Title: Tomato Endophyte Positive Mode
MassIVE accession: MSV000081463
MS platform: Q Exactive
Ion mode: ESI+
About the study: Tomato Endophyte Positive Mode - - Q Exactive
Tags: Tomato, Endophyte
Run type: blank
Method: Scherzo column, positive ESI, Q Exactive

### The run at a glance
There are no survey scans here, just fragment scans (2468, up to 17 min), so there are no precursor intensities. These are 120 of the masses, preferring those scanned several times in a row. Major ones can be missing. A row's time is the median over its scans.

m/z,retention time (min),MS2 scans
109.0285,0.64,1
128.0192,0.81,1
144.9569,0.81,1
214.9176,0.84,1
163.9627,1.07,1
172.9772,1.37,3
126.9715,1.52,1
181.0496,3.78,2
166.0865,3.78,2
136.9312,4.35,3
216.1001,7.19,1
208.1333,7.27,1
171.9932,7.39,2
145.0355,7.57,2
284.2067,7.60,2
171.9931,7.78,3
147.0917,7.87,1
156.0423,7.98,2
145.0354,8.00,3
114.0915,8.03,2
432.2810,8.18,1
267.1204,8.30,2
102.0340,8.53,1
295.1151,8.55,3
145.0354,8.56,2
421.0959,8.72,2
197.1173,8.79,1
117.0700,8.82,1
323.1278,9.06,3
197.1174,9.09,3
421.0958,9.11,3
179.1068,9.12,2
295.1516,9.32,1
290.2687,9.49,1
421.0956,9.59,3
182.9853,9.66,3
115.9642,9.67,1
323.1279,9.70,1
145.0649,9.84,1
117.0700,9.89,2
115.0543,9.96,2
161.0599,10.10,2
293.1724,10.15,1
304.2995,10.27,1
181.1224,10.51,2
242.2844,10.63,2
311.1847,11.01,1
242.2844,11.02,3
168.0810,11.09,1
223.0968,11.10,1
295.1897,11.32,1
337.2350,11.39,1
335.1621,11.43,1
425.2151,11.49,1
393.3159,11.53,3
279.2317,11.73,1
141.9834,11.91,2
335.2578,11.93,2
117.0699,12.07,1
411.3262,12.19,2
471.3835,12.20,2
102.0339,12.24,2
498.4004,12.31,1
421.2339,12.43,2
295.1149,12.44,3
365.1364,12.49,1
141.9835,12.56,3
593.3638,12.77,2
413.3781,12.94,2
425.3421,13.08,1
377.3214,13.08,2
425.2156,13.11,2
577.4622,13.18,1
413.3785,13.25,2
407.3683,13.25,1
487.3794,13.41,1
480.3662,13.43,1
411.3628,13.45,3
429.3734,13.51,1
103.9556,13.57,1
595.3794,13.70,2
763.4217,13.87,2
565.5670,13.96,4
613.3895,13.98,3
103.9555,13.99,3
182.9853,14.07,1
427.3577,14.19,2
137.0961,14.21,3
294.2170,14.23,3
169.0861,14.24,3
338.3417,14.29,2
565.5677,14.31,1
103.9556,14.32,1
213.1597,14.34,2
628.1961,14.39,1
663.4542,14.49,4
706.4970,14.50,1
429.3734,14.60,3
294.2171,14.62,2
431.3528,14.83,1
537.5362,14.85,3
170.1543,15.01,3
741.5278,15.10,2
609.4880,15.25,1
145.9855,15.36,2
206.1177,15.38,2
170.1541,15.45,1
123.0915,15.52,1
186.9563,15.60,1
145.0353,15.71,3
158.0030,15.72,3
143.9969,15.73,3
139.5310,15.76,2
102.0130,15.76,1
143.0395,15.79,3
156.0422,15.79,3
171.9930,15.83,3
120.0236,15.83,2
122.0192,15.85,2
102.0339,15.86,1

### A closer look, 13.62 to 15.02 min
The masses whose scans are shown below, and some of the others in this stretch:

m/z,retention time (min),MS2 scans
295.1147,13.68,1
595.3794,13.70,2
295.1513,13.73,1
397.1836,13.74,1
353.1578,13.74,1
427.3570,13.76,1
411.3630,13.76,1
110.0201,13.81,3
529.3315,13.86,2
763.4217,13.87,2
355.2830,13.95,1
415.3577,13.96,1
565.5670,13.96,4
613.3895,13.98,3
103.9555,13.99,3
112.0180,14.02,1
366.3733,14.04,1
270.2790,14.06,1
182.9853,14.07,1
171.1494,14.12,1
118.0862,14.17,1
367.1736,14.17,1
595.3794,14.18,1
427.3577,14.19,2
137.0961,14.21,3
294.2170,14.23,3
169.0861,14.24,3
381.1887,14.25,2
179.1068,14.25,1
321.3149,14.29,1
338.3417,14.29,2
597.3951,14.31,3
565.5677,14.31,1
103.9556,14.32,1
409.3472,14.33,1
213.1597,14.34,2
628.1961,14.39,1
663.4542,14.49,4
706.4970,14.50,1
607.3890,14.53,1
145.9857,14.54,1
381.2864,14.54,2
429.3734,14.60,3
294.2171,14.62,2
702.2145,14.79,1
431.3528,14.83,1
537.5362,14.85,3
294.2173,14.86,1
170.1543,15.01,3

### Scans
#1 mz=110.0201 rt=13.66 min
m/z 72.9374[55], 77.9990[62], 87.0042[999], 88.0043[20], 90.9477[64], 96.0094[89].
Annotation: Reads as inorganic or metal-containing ion. Estimated probability 0.92.

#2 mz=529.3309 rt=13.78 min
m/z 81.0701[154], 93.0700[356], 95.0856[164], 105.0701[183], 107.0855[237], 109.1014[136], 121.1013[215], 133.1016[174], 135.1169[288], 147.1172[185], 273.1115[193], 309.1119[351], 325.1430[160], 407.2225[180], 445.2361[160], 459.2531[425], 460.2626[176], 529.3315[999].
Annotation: Candidate ion formulas, none certain: C35H45O4+, score 0.68. Under C35H45O4+: fragments: 459.2531 C30H35O4+, 445.2361 C29H33O4+, 407.2225 C26H31O4+, 325.1430 C20H21O4+, 309.1119 C19H17O4+, 273.1115 C16H17O4+, 147.1172 C11H15+, 135.1169 C10H15+, 133.1016 C10H13+, 121.1013 C9H13+, 109.1014 C8H13+, 107.0855 C8H11+, 105.0701 C8H9+, 95.0856 C7H11+, 93.0700 C7H9+, 81.0701 C6H9+.

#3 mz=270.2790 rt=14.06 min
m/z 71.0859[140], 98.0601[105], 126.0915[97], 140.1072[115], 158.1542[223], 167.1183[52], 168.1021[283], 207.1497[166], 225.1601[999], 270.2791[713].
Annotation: Small ions: 158.1542 C9H20NO+, 71.0859 C5H11+.

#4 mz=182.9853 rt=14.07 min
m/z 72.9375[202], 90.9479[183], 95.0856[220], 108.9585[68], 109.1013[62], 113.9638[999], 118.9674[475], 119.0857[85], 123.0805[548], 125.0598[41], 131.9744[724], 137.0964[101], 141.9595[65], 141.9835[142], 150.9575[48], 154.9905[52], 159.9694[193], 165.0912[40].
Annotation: Reads as inorganic or metal-containing ion. Estimated probability 0.80.

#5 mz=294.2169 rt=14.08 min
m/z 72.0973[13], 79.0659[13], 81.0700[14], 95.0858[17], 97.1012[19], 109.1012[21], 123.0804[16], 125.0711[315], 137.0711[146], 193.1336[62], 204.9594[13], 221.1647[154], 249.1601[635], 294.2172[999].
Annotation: Precursor loses C2H7N to 249.1601. Candidate ion formulas, none certain: C16H28N3O2+, score 0.47.

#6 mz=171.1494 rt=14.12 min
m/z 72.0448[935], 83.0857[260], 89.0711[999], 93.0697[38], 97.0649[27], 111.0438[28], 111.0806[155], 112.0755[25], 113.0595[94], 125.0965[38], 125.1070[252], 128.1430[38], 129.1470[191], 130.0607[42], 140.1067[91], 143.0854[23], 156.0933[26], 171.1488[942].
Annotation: Tentatively 3-Cyclohexyl-1,1-dimethylurea, CN(C)C(=O)NC1CCCCC1 (C9H18N2O, [M+H]+). Estimated probability 0.63.
Assigned peaks:
  72.0448: C3H6NO+
  83.0857: C6H11+
  89.0711: C3H9N2O+
  111.0806: C7H11O+
  125.1070: C7H13N2+
  140.1067: C8H14NO+
  171.1488: C9H19N2O+ (precursor)
Ranked candidates for C9H18N2O [M+H]+:
  3-Cyclohexyl-1,1-dimethylurea, CN(C)C(=O)NC1CCCCC1, p=0.63
  something else, p=0.37

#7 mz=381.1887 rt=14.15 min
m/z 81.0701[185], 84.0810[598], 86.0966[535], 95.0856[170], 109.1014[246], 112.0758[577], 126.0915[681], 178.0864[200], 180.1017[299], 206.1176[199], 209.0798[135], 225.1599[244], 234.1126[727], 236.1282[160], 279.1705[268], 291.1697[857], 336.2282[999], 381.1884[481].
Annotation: Small ions: 126.0915 C7H12NO+, 109.1014 C8H13+, 95.0856 C7H11+, 86.0966 C5H12N+, 84.0810 C5H10N+, 81.0701 C6H9+. Commonly read as 86.0966 (leucine or isoleucine immonium), 84.0810 (lysine or pipecolate immonium), though other structures fit.

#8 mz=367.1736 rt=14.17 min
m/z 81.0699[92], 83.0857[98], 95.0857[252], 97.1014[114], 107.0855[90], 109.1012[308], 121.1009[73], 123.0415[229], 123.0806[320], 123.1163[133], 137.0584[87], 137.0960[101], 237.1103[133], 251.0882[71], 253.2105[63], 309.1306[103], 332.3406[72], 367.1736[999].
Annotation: Best ion formula, uncertain: C17H28NaO7+. A better scan would help confirm this. Estimated probability 0.74.
Assigned peaks:
  81.0699: C6H9+
  83.0857: C6H11+
  95.0857: C7H11+
  97.1014: C7H13+
  107.0855: C8H11+
  109.1012: C8H13+
  121.1009: C9H13+
  123.0415: C5H8NaO2+
  123.0806: C8H11O+
  123.1163: C9H15+
  137.0584: C6H10NaO2+
  137.0960: C9H13O+
  237.1103: C11H18NaO4+
  251.0882: C11H16NaO5+
  309.1306: C14H22NaO6+
  367.1736: C17H28NaO7+ (precursor)

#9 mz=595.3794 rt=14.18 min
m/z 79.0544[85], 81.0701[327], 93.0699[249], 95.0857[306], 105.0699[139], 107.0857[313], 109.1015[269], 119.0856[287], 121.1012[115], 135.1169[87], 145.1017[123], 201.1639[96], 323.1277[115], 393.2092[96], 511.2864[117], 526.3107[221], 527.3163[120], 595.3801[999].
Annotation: Precursor loses C5H8 to 527.3163. Small ions: 145.1017 C11H13+, 135.1169 C10H15+, 121.1012 C9H13+, 119.0856 C9H11+, 109.1015 C8H13+, 107.0857 C8H11+, 105.0699 C8H9+, 95.0857 C7H11+, 93.0699 C7H9+, 81.0701 C6H9+, 79.0544 C6H7+. Candidate ion formulas, none certain: C40H51O4+, score 0.49.

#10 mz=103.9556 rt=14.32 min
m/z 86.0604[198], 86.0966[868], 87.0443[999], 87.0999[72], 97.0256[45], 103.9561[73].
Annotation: No confident match or formula.

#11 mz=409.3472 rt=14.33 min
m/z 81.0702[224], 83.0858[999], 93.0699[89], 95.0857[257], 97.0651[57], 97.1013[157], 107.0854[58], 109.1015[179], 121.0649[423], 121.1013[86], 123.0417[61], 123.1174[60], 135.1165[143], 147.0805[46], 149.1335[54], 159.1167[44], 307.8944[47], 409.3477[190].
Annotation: Tentatively CCC(C=CC(C)C1CCC2C3CCC4=CC(=O)C=CC4(C)C3CCC12C)C(C)C (C29H44O, [M+H]+). Estimated probability 0.53. Class: Steroids and steroid derivatives.
Assigned peaks:
  81.0702: C6H9+
  83.0858: C6H11+
  93.0699: C7H9+
  95.0857: C7H11+
  97.0651: C6H9O+
  97.1013: C7H13+
  107.0854: C8H11+
  109.1015: C8H13+
  121.0649: C8H9O+
  121.1013: C9H13+
  123.1174: C9H15+
  135.1165: C10H15+
  147.0805: C10H11O+
  149.1335: C11H17+
  159.1167: C12H15+
  409.3477: C29H45O+ (precursor)
Ranked candidates for C29H44O [M+H]+:
  CCC(C=CC(C)C1CCC2C3CCC4=CC(=O)C=CC4(C)C3CCC12C)C(C)C, p=0.53
  CCC(C=CC(C)C1CCC2C3CCC4=CC=CC(=O)C4(C)C3CCC12C)C(C)C, p=0.07
  CCC(C=CC(C)C1CCC2C3CC(=O)C4=CC=CCC4(C)C3CCC12C)C(C)C, p=0.04
  something else, p=0.36

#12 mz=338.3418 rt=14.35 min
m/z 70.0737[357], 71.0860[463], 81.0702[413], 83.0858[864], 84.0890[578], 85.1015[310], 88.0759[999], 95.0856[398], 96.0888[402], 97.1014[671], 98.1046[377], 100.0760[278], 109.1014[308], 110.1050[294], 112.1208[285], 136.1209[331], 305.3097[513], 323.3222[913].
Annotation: Ion C22H44NO+, likely [M+H]+ of C22H43NO; structure open. Estimated probability 0.76.
Assigned peaks:
  71.0860: C5H11+
  81.0702: C6H9+
  83.0858: C6H11+
  85.1015: C6H13+
  88.0759: C4H10NO+
  95.0856: C7H11+
  97.1014: C7H13+
  100.0760: C5H10NO+
  109.1014: C8H13+

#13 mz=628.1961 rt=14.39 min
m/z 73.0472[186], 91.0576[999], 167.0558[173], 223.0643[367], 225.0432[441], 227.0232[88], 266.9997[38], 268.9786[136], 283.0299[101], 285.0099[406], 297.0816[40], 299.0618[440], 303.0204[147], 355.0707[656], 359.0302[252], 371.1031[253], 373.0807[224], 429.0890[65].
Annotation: Reads as siloxane background ion. Estimated probability 0.95.

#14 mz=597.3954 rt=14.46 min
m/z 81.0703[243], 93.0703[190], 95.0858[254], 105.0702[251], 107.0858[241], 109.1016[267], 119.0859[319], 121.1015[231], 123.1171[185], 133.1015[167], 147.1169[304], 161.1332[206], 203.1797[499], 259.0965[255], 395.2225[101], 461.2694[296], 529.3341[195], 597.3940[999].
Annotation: Best ion formula, uncertain: C40H53O4+. Estimated probability 0.78.
Assigned peaks:
  81.0703: C6H9+
  93.0703: C7H9+
  95.0858: C7H11+
  105.0702: C8H9+
  107.0858: C8H11+
  109.1016: C8H13+
  119.0859: C9H11+
  121.1015: C9H13+
  123.1171: C9H15+
  133.1015: C10H13+
  147.1169: C11H15+
  161.1332: C12H17+
  203.1797: C15H23+
  259.0965: C15H15O4+
  395.2225: C25H31O4+
  461.2694: C30H37O4+
  529.3341: C35H45O4+
  597.3940: C40H53O4+ (precursor)

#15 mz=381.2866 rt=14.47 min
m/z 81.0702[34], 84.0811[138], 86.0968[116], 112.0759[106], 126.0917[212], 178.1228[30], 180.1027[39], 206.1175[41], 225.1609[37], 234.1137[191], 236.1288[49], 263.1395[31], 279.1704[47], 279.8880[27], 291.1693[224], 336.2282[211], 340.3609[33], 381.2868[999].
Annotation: Best ion formula, uncertain: C20H37N4O3+. A better scan would help confirm this. Estimated probability 0.79.
Assigned peaks:
  81.0702: C6H9+
  84.0811: C5H10N+
  86.0968: C5H12N+
  112.0759: C6H10NO+
  126.0917: C7H12NO+
  178.1228: C11H16NO+
  180.1027: C10H14NO2+
  206.1175: C12H16NO2+
  225.1609: C12H21N2O2+
  236.1288: C13H18NO3+
  279.1704: C15H23N2O3+
  336.2282: C18H30N3O3+
  381.2868: C20H37N4O3+ (precursor)

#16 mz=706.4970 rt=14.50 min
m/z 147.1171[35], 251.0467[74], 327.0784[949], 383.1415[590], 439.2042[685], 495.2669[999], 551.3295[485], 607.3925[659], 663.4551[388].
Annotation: Candidate ion formulas, none certain: C44H69NO4P+, score 0.08.

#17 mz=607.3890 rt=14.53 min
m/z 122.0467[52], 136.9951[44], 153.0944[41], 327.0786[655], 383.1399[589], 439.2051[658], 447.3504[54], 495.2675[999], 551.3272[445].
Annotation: Ion C38H56O4P+, likely [M+H]+ of C38H55O4P; structure open. Estimated probability 0.84.
Assigned peaks:
  327.0786: C18H16O4P+
  383.1399: C22H24O4P+
  439.2051: C26H32O4P+
  495.2675: C30H40O4P+
  551.3272: C34H48O4P+
Ranked candidates for C38H55O4P [M+H]+:
  CC(C)(C)c1ccc(OP(=O)(Oc2ccc(C(C)(C)C)cc2C(C)(C)C)Oc2ccc(C(C)(C)C)cc2C(C)(C)C)cc1 (in silico), p=0.16
  (2-tert-butylphenyl) bis(2,4-ditert-butylphenyl) phosphate, CC(C)(C)c1ccc(OP(=O)(Oc2ccccc2C(C)(C)C)Oc2ccc(C(C)(C)C)cc2C(C)(C)C)c(C(C)(C)C)c1, p=0.04
  something else, p=0.80

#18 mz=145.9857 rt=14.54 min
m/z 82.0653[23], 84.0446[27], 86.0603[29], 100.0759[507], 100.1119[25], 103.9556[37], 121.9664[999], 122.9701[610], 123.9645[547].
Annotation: Reads as inorganic or metal-containing ion. Estimated probability 0.80.

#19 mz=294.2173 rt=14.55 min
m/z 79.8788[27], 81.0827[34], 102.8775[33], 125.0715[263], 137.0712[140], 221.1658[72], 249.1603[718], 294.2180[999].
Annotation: Precursor loses C2H7N to 249.1603. Candidate ion formulas, none certain: C16H28N3O2+, score 0.61. Under C16H28N3O2+: assigned product ions: 249.1603 C14H21N2O2+, 221.1658 C13H21N2O+, 137.0712 C7H9N2O+, 125.0715 C6H9N2O+.

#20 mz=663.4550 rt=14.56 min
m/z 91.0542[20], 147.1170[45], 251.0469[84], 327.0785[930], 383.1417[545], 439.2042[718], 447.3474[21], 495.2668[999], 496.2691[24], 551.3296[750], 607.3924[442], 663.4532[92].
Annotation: Precursor loses C4H8 to 607.3924. Candidate ion formulas, none certain: C42H64O4P+, score 0.53. Top candidate: [M+H]+ of C42H63O4P. Under C42H64O4P+: assigned ions: 607.3924 C38H56O4P+, 551.3296 C34H48O4P+, 495.2668 C30H40O4P+, 439.2042 C26H32O4P+, 383.1417 C22H24O4P+, 327.0785 C18H16O4P+, 251.0469 C12H12O4P+, 147.1170 C11H15+.

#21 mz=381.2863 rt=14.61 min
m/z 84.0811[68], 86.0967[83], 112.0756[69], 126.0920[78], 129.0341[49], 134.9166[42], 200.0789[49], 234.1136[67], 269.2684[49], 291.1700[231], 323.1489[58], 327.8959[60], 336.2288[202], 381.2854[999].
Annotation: Best ion formula, uncertain: C20H37N4O3+. A better scan would help confirm this.

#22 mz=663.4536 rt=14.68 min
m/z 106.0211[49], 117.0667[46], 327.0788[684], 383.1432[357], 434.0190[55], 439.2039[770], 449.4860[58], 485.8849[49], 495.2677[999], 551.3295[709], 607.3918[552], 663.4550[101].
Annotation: Precursor loses C4H8 to 607.3918. Candidate ion formulas, none certain: C42H64O4P+, score 0.53. Top candidate: [M+H]+ of C42H63O4P. Under C42H64O4P+: assigned ions: 607.3918 C38H56O4P+, 551.3295 C34H48O4P+, 495.2677 C30H40O4P+, 439.2039 C26H32O4P+, 383.1432 C22H24O4P+, 327.0788 C18H16O4P+.

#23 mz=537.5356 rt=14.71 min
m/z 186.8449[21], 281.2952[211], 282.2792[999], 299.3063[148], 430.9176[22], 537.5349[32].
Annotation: Likely N-[2-(hexadecanoylamino)ethyl]hexadecanamide, CCCCCCCCCCCCCCCC(=O)NCCNC(=O)CCCCCCCCCCCCCCC or a close isomer (C34H68N2O2, [M+H]+). Estimated probability 0.73.
Assigned peaks:
  281.2952: C18H37N2+
  282.2792: C18H36NO+
  299.3063: C18H39N2O+
  537.5349: C34H69N2O2+ (precursor)

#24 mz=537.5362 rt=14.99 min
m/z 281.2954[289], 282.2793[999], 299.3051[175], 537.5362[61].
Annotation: Likely N-[2-(hexadecanoylamino)ethyl]hexadecanamide, CCCCCCCCCCCCCCCC(=O)NCCNC(=O)CCCCCCCCCCCCCCC or a close isomer (C34H68N2O2, [M+H]+). Estimated probability 0.73.
Assigned peaks:
  281.2954: C18H37N2+
  282.2793: C18H36NO+
  299.3051: C18H39N2O+
  537.5362: C34H69N2O2+ (precursor)

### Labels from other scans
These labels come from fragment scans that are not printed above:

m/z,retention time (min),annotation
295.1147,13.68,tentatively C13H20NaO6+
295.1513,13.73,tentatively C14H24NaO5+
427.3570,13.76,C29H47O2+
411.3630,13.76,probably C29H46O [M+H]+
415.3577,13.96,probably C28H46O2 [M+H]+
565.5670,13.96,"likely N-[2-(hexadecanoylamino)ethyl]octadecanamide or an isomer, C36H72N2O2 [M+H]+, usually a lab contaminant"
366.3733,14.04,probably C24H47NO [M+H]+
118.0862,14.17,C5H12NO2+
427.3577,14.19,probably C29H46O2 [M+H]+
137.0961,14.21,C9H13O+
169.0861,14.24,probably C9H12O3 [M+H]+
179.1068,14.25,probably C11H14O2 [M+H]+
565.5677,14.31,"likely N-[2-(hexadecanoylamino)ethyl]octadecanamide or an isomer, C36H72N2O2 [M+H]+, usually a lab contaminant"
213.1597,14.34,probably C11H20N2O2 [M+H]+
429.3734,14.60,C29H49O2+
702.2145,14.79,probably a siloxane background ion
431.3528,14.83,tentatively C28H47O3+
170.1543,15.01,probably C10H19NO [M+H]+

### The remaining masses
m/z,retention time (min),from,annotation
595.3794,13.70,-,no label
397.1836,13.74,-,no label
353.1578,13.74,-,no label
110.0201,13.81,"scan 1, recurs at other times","probably an inorganic or metal-containing ion (perhaps background, or a peak's tail)"
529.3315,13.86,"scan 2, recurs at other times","no label (perhaps background, or a peak's tail)"
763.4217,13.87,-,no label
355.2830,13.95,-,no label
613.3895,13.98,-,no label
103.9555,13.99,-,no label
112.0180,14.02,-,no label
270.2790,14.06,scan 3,no label
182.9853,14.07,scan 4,probably an inorganic or metal-containing ion
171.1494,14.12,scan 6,"tentatively 3-Cyclohexyl-1,1-dimethylurea, C9H18N2O [M+H]+"
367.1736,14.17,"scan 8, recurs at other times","tentatively C17H28NaO7+ (perhaps background, or a peak's tail)"
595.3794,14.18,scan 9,no label
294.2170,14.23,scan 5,no label
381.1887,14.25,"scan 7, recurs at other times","no label (perhaps background, or a peak's tail)"
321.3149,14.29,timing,probably [M+H-NH3]+ of the molecule that gives 338.3417 (C22H43NO)
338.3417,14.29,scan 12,probably C22H43NO [M+H]+
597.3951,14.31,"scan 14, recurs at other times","tentatively C40H53O4+ (perhaps background, or a peak's tail)"
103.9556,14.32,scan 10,no label
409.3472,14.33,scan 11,"tentatively CCC(C=CC(C)C1CCC2C3CCC4=CC(=O)C=CC4(C)C3CCC12C)C(C)C, C29H44O [M+H]+"
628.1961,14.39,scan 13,probably a siloxane background ion
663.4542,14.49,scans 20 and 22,no label
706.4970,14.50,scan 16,no label
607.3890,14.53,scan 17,probably C38H55O4P [M+H]+
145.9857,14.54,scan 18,probably an inorganic or metal-containing ion
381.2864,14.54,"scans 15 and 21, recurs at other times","tentatively C20H37N4O3+ (perhaps background, or a peak's tail)"
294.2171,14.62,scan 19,no label
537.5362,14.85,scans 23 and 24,"likely N-[2-(hexadecanoylamino)ethyl]hexadecanamide or an isomer, C34H68N2O2 [M+H]+, usually a lab contaminant"
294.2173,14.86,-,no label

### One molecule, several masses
- At 14.29 min, 2 masses probably come from one molecule, C22H43NO: 338.3417 [M+H]+ and 321.3149 [M+H-NH3]+.